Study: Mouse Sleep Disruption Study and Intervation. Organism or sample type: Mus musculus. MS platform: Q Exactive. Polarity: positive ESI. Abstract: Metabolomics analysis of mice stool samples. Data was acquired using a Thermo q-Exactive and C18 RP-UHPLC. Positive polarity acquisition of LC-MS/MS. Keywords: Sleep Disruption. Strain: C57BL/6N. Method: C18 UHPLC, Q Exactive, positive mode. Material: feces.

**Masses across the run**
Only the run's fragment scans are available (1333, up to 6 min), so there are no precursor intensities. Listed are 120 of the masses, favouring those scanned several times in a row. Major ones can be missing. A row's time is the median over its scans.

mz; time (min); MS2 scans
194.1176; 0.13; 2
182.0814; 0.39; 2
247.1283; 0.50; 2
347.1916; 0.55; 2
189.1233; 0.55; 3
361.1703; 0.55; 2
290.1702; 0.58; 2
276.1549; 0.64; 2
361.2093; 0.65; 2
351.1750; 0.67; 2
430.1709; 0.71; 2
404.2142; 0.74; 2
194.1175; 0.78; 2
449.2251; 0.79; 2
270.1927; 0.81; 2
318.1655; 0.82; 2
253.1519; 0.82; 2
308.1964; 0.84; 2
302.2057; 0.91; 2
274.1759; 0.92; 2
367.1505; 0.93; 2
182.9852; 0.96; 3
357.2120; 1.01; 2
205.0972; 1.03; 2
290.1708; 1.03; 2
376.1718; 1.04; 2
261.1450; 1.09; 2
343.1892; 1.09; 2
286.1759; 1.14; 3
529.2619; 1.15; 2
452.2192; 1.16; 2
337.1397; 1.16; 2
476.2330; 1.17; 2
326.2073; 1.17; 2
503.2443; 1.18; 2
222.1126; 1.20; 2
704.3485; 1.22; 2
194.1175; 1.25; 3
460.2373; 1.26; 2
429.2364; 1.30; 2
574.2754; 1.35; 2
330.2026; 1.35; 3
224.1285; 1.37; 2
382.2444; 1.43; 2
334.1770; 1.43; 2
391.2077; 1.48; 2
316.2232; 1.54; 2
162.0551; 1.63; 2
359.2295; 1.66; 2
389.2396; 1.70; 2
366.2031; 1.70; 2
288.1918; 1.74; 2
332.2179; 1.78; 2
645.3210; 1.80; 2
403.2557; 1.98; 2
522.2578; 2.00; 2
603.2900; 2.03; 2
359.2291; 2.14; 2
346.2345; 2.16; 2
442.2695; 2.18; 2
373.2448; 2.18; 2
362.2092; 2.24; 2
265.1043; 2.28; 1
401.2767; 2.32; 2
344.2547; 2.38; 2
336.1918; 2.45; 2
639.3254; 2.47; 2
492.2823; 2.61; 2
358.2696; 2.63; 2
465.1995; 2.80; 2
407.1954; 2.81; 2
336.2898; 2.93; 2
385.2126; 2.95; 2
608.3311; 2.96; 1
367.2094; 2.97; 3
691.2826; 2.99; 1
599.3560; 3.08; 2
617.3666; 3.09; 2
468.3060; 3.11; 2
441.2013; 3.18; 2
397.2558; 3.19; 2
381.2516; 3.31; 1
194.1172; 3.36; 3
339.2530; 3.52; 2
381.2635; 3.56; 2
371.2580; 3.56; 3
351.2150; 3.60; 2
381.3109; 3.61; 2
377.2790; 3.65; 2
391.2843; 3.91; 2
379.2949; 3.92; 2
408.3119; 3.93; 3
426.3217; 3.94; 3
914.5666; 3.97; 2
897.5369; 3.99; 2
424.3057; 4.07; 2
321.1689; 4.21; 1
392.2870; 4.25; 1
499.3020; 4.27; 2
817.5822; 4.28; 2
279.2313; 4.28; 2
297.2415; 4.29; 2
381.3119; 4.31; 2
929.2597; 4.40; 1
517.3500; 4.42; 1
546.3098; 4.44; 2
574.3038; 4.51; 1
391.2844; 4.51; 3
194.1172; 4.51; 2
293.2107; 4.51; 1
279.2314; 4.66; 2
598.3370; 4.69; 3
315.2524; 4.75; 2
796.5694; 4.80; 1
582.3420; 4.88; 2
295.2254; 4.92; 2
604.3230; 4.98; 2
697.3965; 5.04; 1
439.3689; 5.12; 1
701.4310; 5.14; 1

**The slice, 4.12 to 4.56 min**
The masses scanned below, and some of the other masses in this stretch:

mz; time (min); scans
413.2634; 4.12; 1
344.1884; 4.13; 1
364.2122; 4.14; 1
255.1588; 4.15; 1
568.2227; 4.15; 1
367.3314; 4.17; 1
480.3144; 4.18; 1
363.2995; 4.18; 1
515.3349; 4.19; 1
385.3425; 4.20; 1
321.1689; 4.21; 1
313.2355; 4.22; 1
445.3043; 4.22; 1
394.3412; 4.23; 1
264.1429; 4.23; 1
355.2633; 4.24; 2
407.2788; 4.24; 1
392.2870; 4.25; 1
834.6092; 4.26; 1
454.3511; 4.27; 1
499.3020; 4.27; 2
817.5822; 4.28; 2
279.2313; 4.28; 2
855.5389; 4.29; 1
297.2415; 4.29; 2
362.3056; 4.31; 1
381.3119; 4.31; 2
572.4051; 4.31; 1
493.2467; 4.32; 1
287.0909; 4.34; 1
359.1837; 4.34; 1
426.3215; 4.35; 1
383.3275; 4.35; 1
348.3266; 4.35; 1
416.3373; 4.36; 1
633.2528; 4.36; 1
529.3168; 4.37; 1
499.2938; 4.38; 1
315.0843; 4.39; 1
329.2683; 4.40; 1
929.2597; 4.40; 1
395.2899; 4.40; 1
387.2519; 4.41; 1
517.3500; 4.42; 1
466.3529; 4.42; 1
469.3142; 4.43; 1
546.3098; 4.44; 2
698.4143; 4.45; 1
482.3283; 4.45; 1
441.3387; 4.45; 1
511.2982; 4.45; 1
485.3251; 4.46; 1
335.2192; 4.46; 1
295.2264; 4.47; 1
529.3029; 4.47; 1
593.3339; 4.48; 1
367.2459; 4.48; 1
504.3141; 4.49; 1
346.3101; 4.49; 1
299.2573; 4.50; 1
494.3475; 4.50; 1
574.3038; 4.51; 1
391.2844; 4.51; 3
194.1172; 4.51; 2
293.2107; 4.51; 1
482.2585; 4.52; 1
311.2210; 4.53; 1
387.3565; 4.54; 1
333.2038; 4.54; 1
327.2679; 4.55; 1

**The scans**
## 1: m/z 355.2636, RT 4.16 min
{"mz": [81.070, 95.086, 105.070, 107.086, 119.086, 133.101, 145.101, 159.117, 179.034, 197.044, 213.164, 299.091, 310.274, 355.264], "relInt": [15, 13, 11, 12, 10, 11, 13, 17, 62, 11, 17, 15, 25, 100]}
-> Composition C24H35O2+; not identified further. Class: Steroids and steroid derivatives. May be an in-source fragment.
Peaks:
- m/z 81.070 C6H9+
- m/z 95.086 C7H11+
- m/z 105.070 C8H9+
- m/z 107.086 C8H11+
- m/z 119.086 C9H11+
- m/z 133.101 C10H13+
- m/z 145.101 C11H13+
- m/z 159.117 C12H15+
- m/z 213.164 C16H21+
- m/z 355.264 C24H35O2+ (precursor)

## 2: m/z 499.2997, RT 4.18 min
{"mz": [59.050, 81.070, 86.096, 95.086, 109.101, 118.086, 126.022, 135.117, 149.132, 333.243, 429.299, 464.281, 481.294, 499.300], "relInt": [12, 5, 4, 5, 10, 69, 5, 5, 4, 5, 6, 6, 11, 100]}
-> Fragments with one fitting formula: 149.132 C11H17+, 135.117 C10H15+, 118.086 C5H12NO2+, 109.101 C8H13+, 95.086 C7H11+, 86.096 C5H12N+, 81.070 C6H9+, 59.050 C3H7O+. No formula scored well. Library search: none.

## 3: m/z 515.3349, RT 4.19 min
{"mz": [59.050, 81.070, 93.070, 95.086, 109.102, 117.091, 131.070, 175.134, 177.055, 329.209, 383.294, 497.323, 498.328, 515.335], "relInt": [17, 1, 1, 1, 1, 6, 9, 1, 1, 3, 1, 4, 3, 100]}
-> Likely formula C29H48O6 ([M+Na]+, ion C29H48NaO6+).
Peaks:
- m/z 59.050 C3H7O+
- m/z 81.070 C6H9+
- m/z 93.070 C7H9+
- m/z 95.086 C7H11+
- m/z 109.102 C8H13+
- m/z 117.091 C6H13O2+
- m/z 131.070 C6H11O3+
- m/z 175.134 C9H19O3+
- m/z 177.055 C10H9O3+
- m/z 329.209 C19H30NaO3+
- m/z 383.294 C26H39O2+
- m/z 497.323 C29H46NaO5+ (H2O lost)
- m/z 515.335 C29H48NaO6+ (precursor)

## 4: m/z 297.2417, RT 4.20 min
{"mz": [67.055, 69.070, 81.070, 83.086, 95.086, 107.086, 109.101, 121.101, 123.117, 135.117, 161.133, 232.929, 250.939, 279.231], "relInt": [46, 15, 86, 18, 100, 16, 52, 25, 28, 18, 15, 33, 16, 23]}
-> A weak lead: FA 18:1;O2, C18H34O4, [M+H-H2O]+.
Peaks:
- m/z 67.055 C5H7+
- m/z 69.070 C5H9+
- m/z 81.070 C6H9+
- m/z 83.086 C6H11+
- m/z 95.086 C7H11+
- m/z 107.086 C8H11+
- m/z 109.101 C8H13+
- m/z 121.101 C9H13+
- m/z 123.117 C9H15+
- m/z 135.117 C10H15+
- m/z 161.133 C12H17+
- m/z 279.231 C18H31O2+ (H2O lost)

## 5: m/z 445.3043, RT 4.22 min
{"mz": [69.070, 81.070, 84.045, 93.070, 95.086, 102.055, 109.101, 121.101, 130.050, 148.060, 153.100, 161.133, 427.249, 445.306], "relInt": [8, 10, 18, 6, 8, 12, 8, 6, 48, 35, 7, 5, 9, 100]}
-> Likely formula C24H42N2O4 ([M+Na]+, ion C24H42N2NaO4+). This ion alone may not settle the call.
Peaks:
- m/z 69.070 C5H9+
- m/z 81.070 C6H9+
- m/z 84.045 C4H6NO+
- m/z 93.070 C7H9+
- m/z 95.086 C7H11+
- m/z 102.055 C4H8NO2+
- m/z 109.101 C8H13+
- m/z 121.101 C9H13+
- m/z 130.050 C5H8NO3+
- m/z 148.060 C5H10NO4+
- m/z 153.100 C6H14N2NaO+
- m/z 161.133 C12H17+
- m/z 445.306 C24H42N2NaO4+ (precursor)

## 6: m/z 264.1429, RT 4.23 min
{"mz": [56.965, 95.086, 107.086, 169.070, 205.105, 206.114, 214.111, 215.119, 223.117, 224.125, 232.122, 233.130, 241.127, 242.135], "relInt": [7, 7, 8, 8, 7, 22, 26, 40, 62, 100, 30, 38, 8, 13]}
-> Fragments with one fitting formula: 107.086 C8H11+, 95.086 C7H11+. No formula scored well. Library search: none.

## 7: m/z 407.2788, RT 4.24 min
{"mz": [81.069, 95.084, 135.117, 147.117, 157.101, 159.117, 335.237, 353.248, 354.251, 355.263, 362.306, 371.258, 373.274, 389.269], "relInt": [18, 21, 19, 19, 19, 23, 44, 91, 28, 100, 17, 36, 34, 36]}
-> Composition C24H39O5+; not identified further. Class: Steroids and steroid derivatives.
Peaks:
- m/z 135.117 C10H15+
- m/z 147.117 C11H15+
- m/z 157.101 C12H13+
- m/z 159.117 C12H15+
- m/z 335.237 C24H31O+
- m/z 353.248 C24H33O2+ (3 H2O lost)
- m/z 371.258 C24H35O3+ (2 H2O lost)
- m/z 389.269 C24H37O4+ (H2O lost)

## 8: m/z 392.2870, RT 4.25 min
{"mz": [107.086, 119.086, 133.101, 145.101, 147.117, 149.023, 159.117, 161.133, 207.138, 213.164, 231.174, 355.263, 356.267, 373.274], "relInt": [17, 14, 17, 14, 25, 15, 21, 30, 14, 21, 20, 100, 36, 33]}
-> Likely formula C24H38O4 ([M+H]+, ion C24H39O4+). Class: Steroids and steroid derivatives. The selected precursor is its M+1 isotope peak.

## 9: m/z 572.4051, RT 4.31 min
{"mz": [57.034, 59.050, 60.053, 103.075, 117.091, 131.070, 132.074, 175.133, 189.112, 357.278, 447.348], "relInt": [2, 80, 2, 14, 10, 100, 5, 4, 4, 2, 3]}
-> Fragments with one fitting formula: 59.050 C3H7O+. Candidate ion formulas, none certain: C33H54N3O5+ 0.23. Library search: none.

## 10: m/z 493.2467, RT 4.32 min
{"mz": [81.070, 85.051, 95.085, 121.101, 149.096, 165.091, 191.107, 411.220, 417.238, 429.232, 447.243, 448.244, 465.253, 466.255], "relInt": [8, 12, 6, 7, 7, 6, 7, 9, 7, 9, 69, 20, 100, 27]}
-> Mass differences fit CO to 465.253, CH2O2 to 447.243. Fragments with one fitting formula: 149.096 C10H13O+, 121.101 C9H13+, 95.085 C7H11+, 81.070 C6H9+. Candidate ion formulas, none certain: C24H37N4O5S+ 0.20. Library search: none.

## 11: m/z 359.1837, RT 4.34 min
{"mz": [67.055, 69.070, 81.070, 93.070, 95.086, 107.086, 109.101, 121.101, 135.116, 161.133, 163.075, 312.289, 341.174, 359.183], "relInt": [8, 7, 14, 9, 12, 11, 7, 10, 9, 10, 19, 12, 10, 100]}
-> Likely formula C19H28O5 ([M+Na]+, ion C19H28NaO5+).
Peaks:
- m/z 67.055 C5H7+
- m/z 69.070 C5H9+
- m/z 81.070 C6H9+
- m/z 93.070 C7H9+
- m/z 95.086 C7H11+
- m/z 107.086 C8H11+
- m/z 109.101 C8H13+
- m/z 121.101 C9H13+
- m/z 135.116 C10H15+
- m/z 161.133 C12H17+
- m/z 163.075 C10H11O2+
- m/z 341.174 C19H26NaO4+ (H2O lost)
- m/z 359.183 C19H28NaO5+ (precursor)

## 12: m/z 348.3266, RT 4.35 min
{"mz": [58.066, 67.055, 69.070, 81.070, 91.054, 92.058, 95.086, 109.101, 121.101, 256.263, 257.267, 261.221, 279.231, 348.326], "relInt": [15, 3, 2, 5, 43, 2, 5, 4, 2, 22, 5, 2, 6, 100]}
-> Likely formula C23H42NO ([M]+, ion C23H42NO+). Class: Benzene and substituted derivatives.
Possible structures for C23H42NO [M]+ (probability):
- C[N+](C)(CCCCCCCCCCCCCCO)Cc1ccccc1 (in silico), p=0.17
- other, p=0.83
Peaks:
- m/z 58.066 C3H8N+
- m/z 67.055 C5H7+
- m/z 69.070 C5H9+
- m/z 81.070 C6H9+
- m/z 91.054 C7H7+
- m/z 95.086 C7H11+
- m/z 109.101 C8H13+
- m/z 121.101 C9H13+
- m/z 256.263 C16H34NO+ (C7H8 lost)
- m/z 261.221 C18H29O+ (C5H13N lost)
- m/z 348.326 C23H42NO+ (precursor)

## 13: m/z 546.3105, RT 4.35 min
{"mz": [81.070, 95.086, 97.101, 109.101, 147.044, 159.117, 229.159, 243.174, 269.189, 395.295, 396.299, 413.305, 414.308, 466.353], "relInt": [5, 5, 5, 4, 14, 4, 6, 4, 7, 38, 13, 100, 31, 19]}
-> Tentative composition C27H48NO8S+. A better scan would help confirm this.

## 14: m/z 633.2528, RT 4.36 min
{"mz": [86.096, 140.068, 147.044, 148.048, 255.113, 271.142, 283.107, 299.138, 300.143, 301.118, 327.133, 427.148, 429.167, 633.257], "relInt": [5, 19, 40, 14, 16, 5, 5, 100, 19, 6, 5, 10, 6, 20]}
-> Tentative composition C33H37N4O9+.
Peaks:
- m/z 86.096 C5H12N+
- m/z 147.044 C9H7O2+
- m/z 255.113 C15H15N2O2+
- m/z 283.107 C16H15N2O3+
- m/z 299.138 C17H19N2O3+
- m/z 301.118 C16H17N2O4+
- m/z 327.133 C18H19N2O4+
- m/z 429.167 C22H25N2O7+
- m/z 633.257 C33H37N4O9+ (precursor)

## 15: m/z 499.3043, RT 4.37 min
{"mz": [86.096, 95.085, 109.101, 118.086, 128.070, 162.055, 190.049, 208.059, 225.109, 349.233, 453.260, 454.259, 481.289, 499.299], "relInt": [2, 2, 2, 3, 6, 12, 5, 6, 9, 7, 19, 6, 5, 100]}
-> Fragments with one fitting formula: 118.086 C5H12NO2+, 109.101 C8H13+, 95.085 C7H11+, 86.096 C5H12N+. No formula scored well. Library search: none.

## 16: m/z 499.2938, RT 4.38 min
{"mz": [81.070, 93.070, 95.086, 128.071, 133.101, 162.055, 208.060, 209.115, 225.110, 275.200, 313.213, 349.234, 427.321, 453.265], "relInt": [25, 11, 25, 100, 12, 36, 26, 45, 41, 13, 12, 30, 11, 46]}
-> Fragments with one fitting formula: 133.101 C10H13+, 95.086 C7H11+, 93.070 C7H9+, 81.070 C6H9+. No formula scored well. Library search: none.

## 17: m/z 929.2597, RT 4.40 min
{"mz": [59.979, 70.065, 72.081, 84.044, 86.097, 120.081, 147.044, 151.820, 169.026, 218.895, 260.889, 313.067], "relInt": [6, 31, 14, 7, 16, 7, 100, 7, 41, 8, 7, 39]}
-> Fragments with one fitting formula: 86.097 C5H12N+, 84.044 C4H6NO+, 72.081 C4H10N+, 70.065 C4H8N+. Commonly read as 86.097 (leucine or isoleucine immonium), 70.065 (proline immonium), though other structures fit. No formula scored well. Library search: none.

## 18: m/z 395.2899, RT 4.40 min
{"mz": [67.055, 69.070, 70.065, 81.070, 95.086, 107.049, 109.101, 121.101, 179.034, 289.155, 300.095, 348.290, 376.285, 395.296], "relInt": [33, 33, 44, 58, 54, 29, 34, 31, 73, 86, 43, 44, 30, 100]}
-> Fragments with one fitting formula: 121.101 C9H13+, 109.101 C8H13+, 95.086 C7H11+, 81.070 C6H9+, 70.065 C4H8N+, 69.070 C5H9+, 67.055 C5H7+. Commonly read as 70.065 (proline immonium), though other structures fit. No formula scored well. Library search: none.

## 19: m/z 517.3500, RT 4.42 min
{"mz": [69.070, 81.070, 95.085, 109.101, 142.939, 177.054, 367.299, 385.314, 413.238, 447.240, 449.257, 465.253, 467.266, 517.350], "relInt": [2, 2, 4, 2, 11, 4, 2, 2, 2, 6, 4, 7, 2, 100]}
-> Fragments with one fitting formula: 109.101 C8H13+, 95.085 C7H11+, 81.070 C6H9+, 69.070 C5H9+. No formula scored well. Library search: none.

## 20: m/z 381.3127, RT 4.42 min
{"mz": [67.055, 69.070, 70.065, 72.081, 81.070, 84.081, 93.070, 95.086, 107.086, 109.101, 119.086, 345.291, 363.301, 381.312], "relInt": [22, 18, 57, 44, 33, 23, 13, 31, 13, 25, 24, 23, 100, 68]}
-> Likely formula C22H40N2O3 ([M+H]+, ion C22H41N2O3+).
Peaks:
- m/z 67.055 C5H7+
- m/z 69.070 C5H9+
- m/z 70.065 C4H8N+
- m/z 72.081 C4H10N+
- m/z 81.070 C6H9+
- m/z 84.081 C5H10N+
- m/z 93.070 C7H9+
- m/z 95.086 C7H11+
- m/z 107.086 C8H11+
- m/z 109.101 C8H13+
- m/z 119.086 C9H11+
- m/z 345.291 C22H37N2O+ (2 H2O lost)
- m/z 363.301 C22H39N2O2+ (H2O lost)
- m/z 381.312 C22H41N2O3+ (precursor)

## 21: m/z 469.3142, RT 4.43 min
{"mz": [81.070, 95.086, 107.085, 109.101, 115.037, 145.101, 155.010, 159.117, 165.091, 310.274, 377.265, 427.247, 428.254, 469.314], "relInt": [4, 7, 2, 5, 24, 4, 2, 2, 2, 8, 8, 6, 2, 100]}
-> Tentative composition C26H45O7+. This ion alone may not settle the call.

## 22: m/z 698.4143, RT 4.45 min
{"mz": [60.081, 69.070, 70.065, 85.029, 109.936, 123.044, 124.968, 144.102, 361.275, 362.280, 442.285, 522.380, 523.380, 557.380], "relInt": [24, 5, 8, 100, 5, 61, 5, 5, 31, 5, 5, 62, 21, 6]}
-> Likely formula C36H59NO12 ([M+H]+, ion C36H60NO12+).
Peaks:
- m/z 60.081 C3H10N+
- m/z 69.070 C5H9+
- m/z 70.065 C4H8N+
- m/z 85.029 C4H5O2+
- m/z 123.044 C7H7O2+
- m/z 144.102 C7H14NO2+
- m/z 361.275 C23H37O3+
- m/z 522.380 C30H52NO6+
- m/z 523.380 C34H51O4+

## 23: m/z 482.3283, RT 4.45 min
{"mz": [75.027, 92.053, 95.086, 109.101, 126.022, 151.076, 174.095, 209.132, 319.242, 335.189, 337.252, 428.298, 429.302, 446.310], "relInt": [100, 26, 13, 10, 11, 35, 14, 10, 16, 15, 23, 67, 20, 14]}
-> Tentatively CSCCNC(=O)CCC(C)C1CCC2C3C(O)CC4CC(O)CCC4(C)C3CC(O)C12C or a related isomer (C27H47NO4S, [M+H]+). Class: Steroids and steroid derivatives.
Possible structures for C27H47NO4S [M+H]+ (probability):
- CSCCNC(=O)CCC(C)C1CCC2C3C(O)CC4CC(O)CCC4(C)C3CC(O)C12C, p=0.40
- CSCCNC(=O)CCC(C)C1CCC2C3C(O)C(O)C4CC(O)CCC4(C)C3CCC12C, p=0.13
- other, p=0.47
Peaks:
- m/z 75.027 C3H7S+
- m/z 92.053 C3H10NS+
- m/z 95.086 C7H11+
- m/z 109.101 C8H13+
- m/z 126.022 C2H8NO3S+
- m/z 151.076 C9H11O2+
- m/z 174.095 C8H16NOS+
- m/z 209.132 C16H17+
- m/z 319.242 C24H31+
- m/z 337.252 C24H33O+
- m/z 428.298 C27H42NOS+ (3 H2O lost)
- m/z 446.310 C27H44NO2S+ (2 H2O lost)

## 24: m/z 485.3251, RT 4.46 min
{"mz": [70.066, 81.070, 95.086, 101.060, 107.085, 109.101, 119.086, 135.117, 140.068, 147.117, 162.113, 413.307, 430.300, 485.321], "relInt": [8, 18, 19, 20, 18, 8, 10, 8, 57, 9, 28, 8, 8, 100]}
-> Fragments with one fitting formula: 162.113 C7H16NO3+, 147.117 C11H15+, 135.117 C10H15+, 119.086 C9H11+, 109.101 C8H13+, 107.085 C8H11+, 95.086 C7H11+, 81.070 C6H9+, 70.066 C4H8N+. No formula scored well. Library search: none.

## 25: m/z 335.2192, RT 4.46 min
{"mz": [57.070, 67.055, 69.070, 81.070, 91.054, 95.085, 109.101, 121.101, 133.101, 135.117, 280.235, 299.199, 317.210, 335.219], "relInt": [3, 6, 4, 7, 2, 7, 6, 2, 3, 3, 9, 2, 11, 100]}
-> Tentative composition C18H32NaO4+.
Peaks:
- m/z 57.070 C4H9+
- m/z 67.055 C5H7+
- m/z 69.070 C5H9+
- m/z 81.070 C6H9+
- m/z 91.054 C7H7+
- m/z 95.085 C7H11+
- m/z 109.101 C8H13+
- m/z 121.101 C9H13+
- m/z 133.101 C10H13+
- m/z 135.117 C10H15+
- m/z 317.210 C18H30NaO3+ (H2O lost)
- m/z 335.219 C18H32NaO4+ (precursor)

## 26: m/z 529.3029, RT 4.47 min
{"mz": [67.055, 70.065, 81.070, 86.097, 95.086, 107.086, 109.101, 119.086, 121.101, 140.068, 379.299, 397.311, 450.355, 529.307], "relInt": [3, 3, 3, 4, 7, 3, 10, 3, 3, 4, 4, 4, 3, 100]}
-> Fragments with one fitting formula: 121.101 C9H13+, 119.086 C9H11+, 109.101 C8H13+, 107.086 C8H11+, 95.086 C7H11+, 86.097 C5H12N+, 81.070 C6H9+, 70.065 C4H8N+, 67.055 C5H7+. Commonly read as 86.097 (leucine or isoleucine immonium), 70.065 (proline immonium), though other structures fit. No formula scored well. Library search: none.

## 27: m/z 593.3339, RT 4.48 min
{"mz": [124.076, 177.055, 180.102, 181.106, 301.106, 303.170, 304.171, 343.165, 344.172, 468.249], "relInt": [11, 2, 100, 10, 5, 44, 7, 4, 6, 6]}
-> Tentatively Urobilinogen, CCC1=C(C)C(Cc2[nH]c(Cc3[nH]c(CC4NC(=O)C(C)=C4CC)c(C)c3CCC(=O)O)c(CCC(=O)O)c2C)NC1=O (C33H44N4O6, [M+H]+). Class: Tetrapyrroles and derivatives.
Possible structures for C33H44N4O6 [M+H]+ (probability):
- Urobilinogen, CCC1=C(C)C(Cc2[nH]c(Cc3[nH]c(CC4NC(=O)C(C)=C4CC)c(C)c3CCC(=O)O)c(CCC(=O)O)c2C)NC1=O, p=0.64
- CCC1=C(C)C(Cc2[nH]c(Cc3[nH]c(CC4NC(=O)C(CC)=C4C)c(C)c3CCC(=O)O)c(CCC(=O)O)c2C)NC1=O, p=0.06
- other, p=0.30
Peaks:
- m/z 124.076 C7H10NO+
- m/z 180.102 C10H14NO2+
- m/z 301.106 C17H17O5+
- m/z 303.170 C17H23N2O3+
- m/z 468.249 C26H34N3O5+

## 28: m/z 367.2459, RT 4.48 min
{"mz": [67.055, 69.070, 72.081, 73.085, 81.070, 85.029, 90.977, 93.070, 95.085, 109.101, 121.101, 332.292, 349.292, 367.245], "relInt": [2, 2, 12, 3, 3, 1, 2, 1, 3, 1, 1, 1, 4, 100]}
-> Tentative composition C19H36NaO5+. A better scan would help confirm this.

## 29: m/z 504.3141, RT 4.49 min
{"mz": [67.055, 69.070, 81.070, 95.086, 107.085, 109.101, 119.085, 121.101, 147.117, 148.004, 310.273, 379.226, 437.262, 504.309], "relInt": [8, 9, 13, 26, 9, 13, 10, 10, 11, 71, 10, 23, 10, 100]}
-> Tentative composition C27H47NNaO4S+. This ion alone may not settle the call.
Peaks:
- m/z 67.055 C5H7+
- m/z 69.070 C5H9+
- m/z 81.070 C6H9+
- m/z 95.086 C7H11+
- m/z 107.085 C8H11+
- m/z 109.101 C8H13+
- m/z 119.085 C9H11+
- m/z 121.101 C9H13+
- m/z 147.117 C11H15+
- m/z 379.226 C20H36NaO3S+
- m/z 504.309 C27H47NNaO4S+ (precursor)

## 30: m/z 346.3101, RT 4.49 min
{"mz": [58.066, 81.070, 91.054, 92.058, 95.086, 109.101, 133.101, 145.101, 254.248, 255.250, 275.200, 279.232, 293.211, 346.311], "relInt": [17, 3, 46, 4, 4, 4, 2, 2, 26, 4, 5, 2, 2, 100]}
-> Tentatively CC(=O)CCCCCCCCCCCC[N+](C)(C)Cc1ccccc1 or a related isomer (C23H40NO, [M]+). Class: Benzene and substituted derivatives.
Peaks:
- m/z 58.066 C3H8N+
- m/z 81.070 C6H9+
- m/z 91.054 C7H7+
- m/z 95.086 C7H11+
- m/z 109.101 C8H13+
- m/z 133.101 C10H13+
- m/z 145.101 C11H13+
- m/z 254.248 C16H32NO+ (C7H8 lost)
- m/z 346.311 C23H40NO+ (precursor)

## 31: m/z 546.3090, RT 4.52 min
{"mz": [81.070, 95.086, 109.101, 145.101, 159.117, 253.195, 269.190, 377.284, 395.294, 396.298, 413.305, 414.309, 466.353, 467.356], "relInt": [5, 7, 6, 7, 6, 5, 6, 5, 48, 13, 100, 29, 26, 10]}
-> Composition C27H48NO8S+; not identified further.

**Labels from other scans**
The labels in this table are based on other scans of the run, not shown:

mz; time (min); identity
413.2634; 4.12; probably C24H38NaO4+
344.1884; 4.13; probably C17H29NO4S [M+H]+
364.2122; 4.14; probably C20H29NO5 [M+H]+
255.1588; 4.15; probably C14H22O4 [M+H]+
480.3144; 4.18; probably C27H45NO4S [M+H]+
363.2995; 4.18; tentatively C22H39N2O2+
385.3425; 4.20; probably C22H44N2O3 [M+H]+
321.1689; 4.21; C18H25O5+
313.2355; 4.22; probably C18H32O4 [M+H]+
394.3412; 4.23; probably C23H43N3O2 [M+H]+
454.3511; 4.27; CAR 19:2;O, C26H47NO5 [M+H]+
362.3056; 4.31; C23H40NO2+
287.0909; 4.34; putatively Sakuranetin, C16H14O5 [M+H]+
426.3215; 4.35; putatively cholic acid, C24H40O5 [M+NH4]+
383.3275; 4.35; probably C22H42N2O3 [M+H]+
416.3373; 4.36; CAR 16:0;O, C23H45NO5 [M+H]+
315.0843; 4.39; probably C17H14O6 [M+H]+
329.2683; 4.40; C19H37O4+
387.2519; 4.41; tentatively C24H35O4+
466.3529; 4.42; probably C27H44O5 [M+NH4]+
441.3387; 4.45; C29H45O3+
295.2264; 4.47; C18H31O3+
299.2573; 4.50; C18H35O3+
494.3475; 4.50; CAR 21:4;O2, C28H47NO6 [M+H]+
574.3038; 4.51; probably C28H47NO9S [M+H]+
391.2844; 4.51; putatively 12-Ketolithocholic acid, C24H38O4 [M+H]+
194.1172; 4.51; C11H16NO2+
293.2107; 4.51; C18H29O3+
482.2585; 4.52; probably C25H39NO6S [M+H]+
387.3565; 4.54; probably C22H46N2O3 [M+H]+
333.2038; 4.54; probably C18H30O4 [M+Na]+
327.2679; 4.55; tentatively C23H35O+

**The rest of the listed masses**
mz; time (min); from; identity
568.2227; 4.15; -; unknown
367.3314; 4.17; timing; probably [M+H-H2O]+ of the molecule that gives 385.3425 (C22H44N2O3)
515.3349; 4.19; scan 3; probably C29H48O6 [M+Na]+
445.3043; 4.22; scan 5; probably C24H42N2O4 [M+Na]+
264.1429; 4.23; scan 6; unknown
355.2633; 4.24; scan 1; C24H35O2+
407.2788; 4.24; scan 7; C24H39O5+
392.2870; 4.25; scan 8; perhaps an isotope peak of C24H39O4+
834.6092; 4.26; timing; probably [2M+NH4]+ of the molecule that gives 426.3215 (putatively cholic acid)
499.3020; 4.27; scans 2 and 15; unknown
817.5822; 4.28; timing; probably [2M+H]+ of the molecule that gives 426.3215 (putatively cholic acid)
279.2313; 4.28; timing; probably [M+H-2H2O]+ of the molecule that gives 297.2415 (tentatively FA 18:1;O2)
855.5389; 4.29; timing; probably [2M+K]+ of the molecule that gives 426.3215 (putatively cholic acid)
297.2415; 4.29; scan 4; tentatively FA 18:1;O2, C18H34O4 [M+H-H2O]+
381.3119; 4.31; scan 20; probably C22H40N2O3 [M+H]+
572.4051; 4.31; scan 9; unknown
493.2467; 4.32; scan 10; unknown
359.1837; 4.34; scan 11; probably C19H28O5 [M+Na]+
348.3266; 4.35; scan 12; probably C23H42NO [M]+
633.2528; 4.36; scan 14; tentatively C33H37N4O9+
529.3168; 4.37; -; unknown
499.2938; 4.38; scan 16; unknown
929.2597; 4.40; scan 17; unknown
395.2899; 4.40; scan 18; unknown
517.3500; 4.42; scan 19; unknown
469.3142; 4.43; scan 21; tentatively C26H45O7+
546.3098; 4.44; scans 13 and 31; tentatively C27H48NO8S+
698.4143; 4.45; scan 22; probably C36H59NO12 [M+H]+
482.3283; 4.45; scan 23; tentatively CSCCNC(=O)CCC(C)C1CCC2C3C(O)CC4CC(O)CCC4(C)C3CC(O)C12C or an isomer, C27H47NO4S [M+H]+
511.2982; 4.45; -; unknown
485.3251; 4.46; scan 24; unknown
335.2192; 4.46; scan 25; tentatively C18H32NaO4+
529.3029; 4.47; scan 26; unknown
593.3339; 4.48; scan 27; tentatively Urobilinogen, C33H44N4O6 [M+H]+
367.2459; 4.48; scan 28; tentatively C19H36NaO5+
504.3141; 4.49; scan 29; tentatively C27H47NNaO4S+
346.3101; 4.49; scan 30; tentatively CC(=O)CCCCCCCCCCCC[N+](C)(C)Cc1ccccc1 or an isomer, C23H40NO [M]+, usually a lab contaminant
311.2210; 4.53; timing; probably [M+H]+ of the molecule that gives 333.2038 (C18H30O4)

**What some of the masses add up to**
- At 4.20 min, 2 masses probably come from one molecule, C22H44N2O3: 385.3425 [M+H]+ and 367.3314 [M+H-H2O]+.
- At 4.29 min, 2 masses probably come from one molecule, tentatively FA 18:1;O2 (C18H34O4): 297.2415 [M+H-H2O]+ and 279.2313 [M+H-2H2O]+.
- At 4.35 min, 4 masses probably come from one molecule, putatively cholic acid (C24H40O5): 426.3215 [M+NH4]+, 817.5822 [2M+H]+, 834.6092 [2M+NH4]+ and 855.5389 [2M+K]+.
- At 4.54 min, 2 masses probably come from one molecule, C18H30O4: 333.2038 [M+Na]+ and 311.2210 [M+H]+.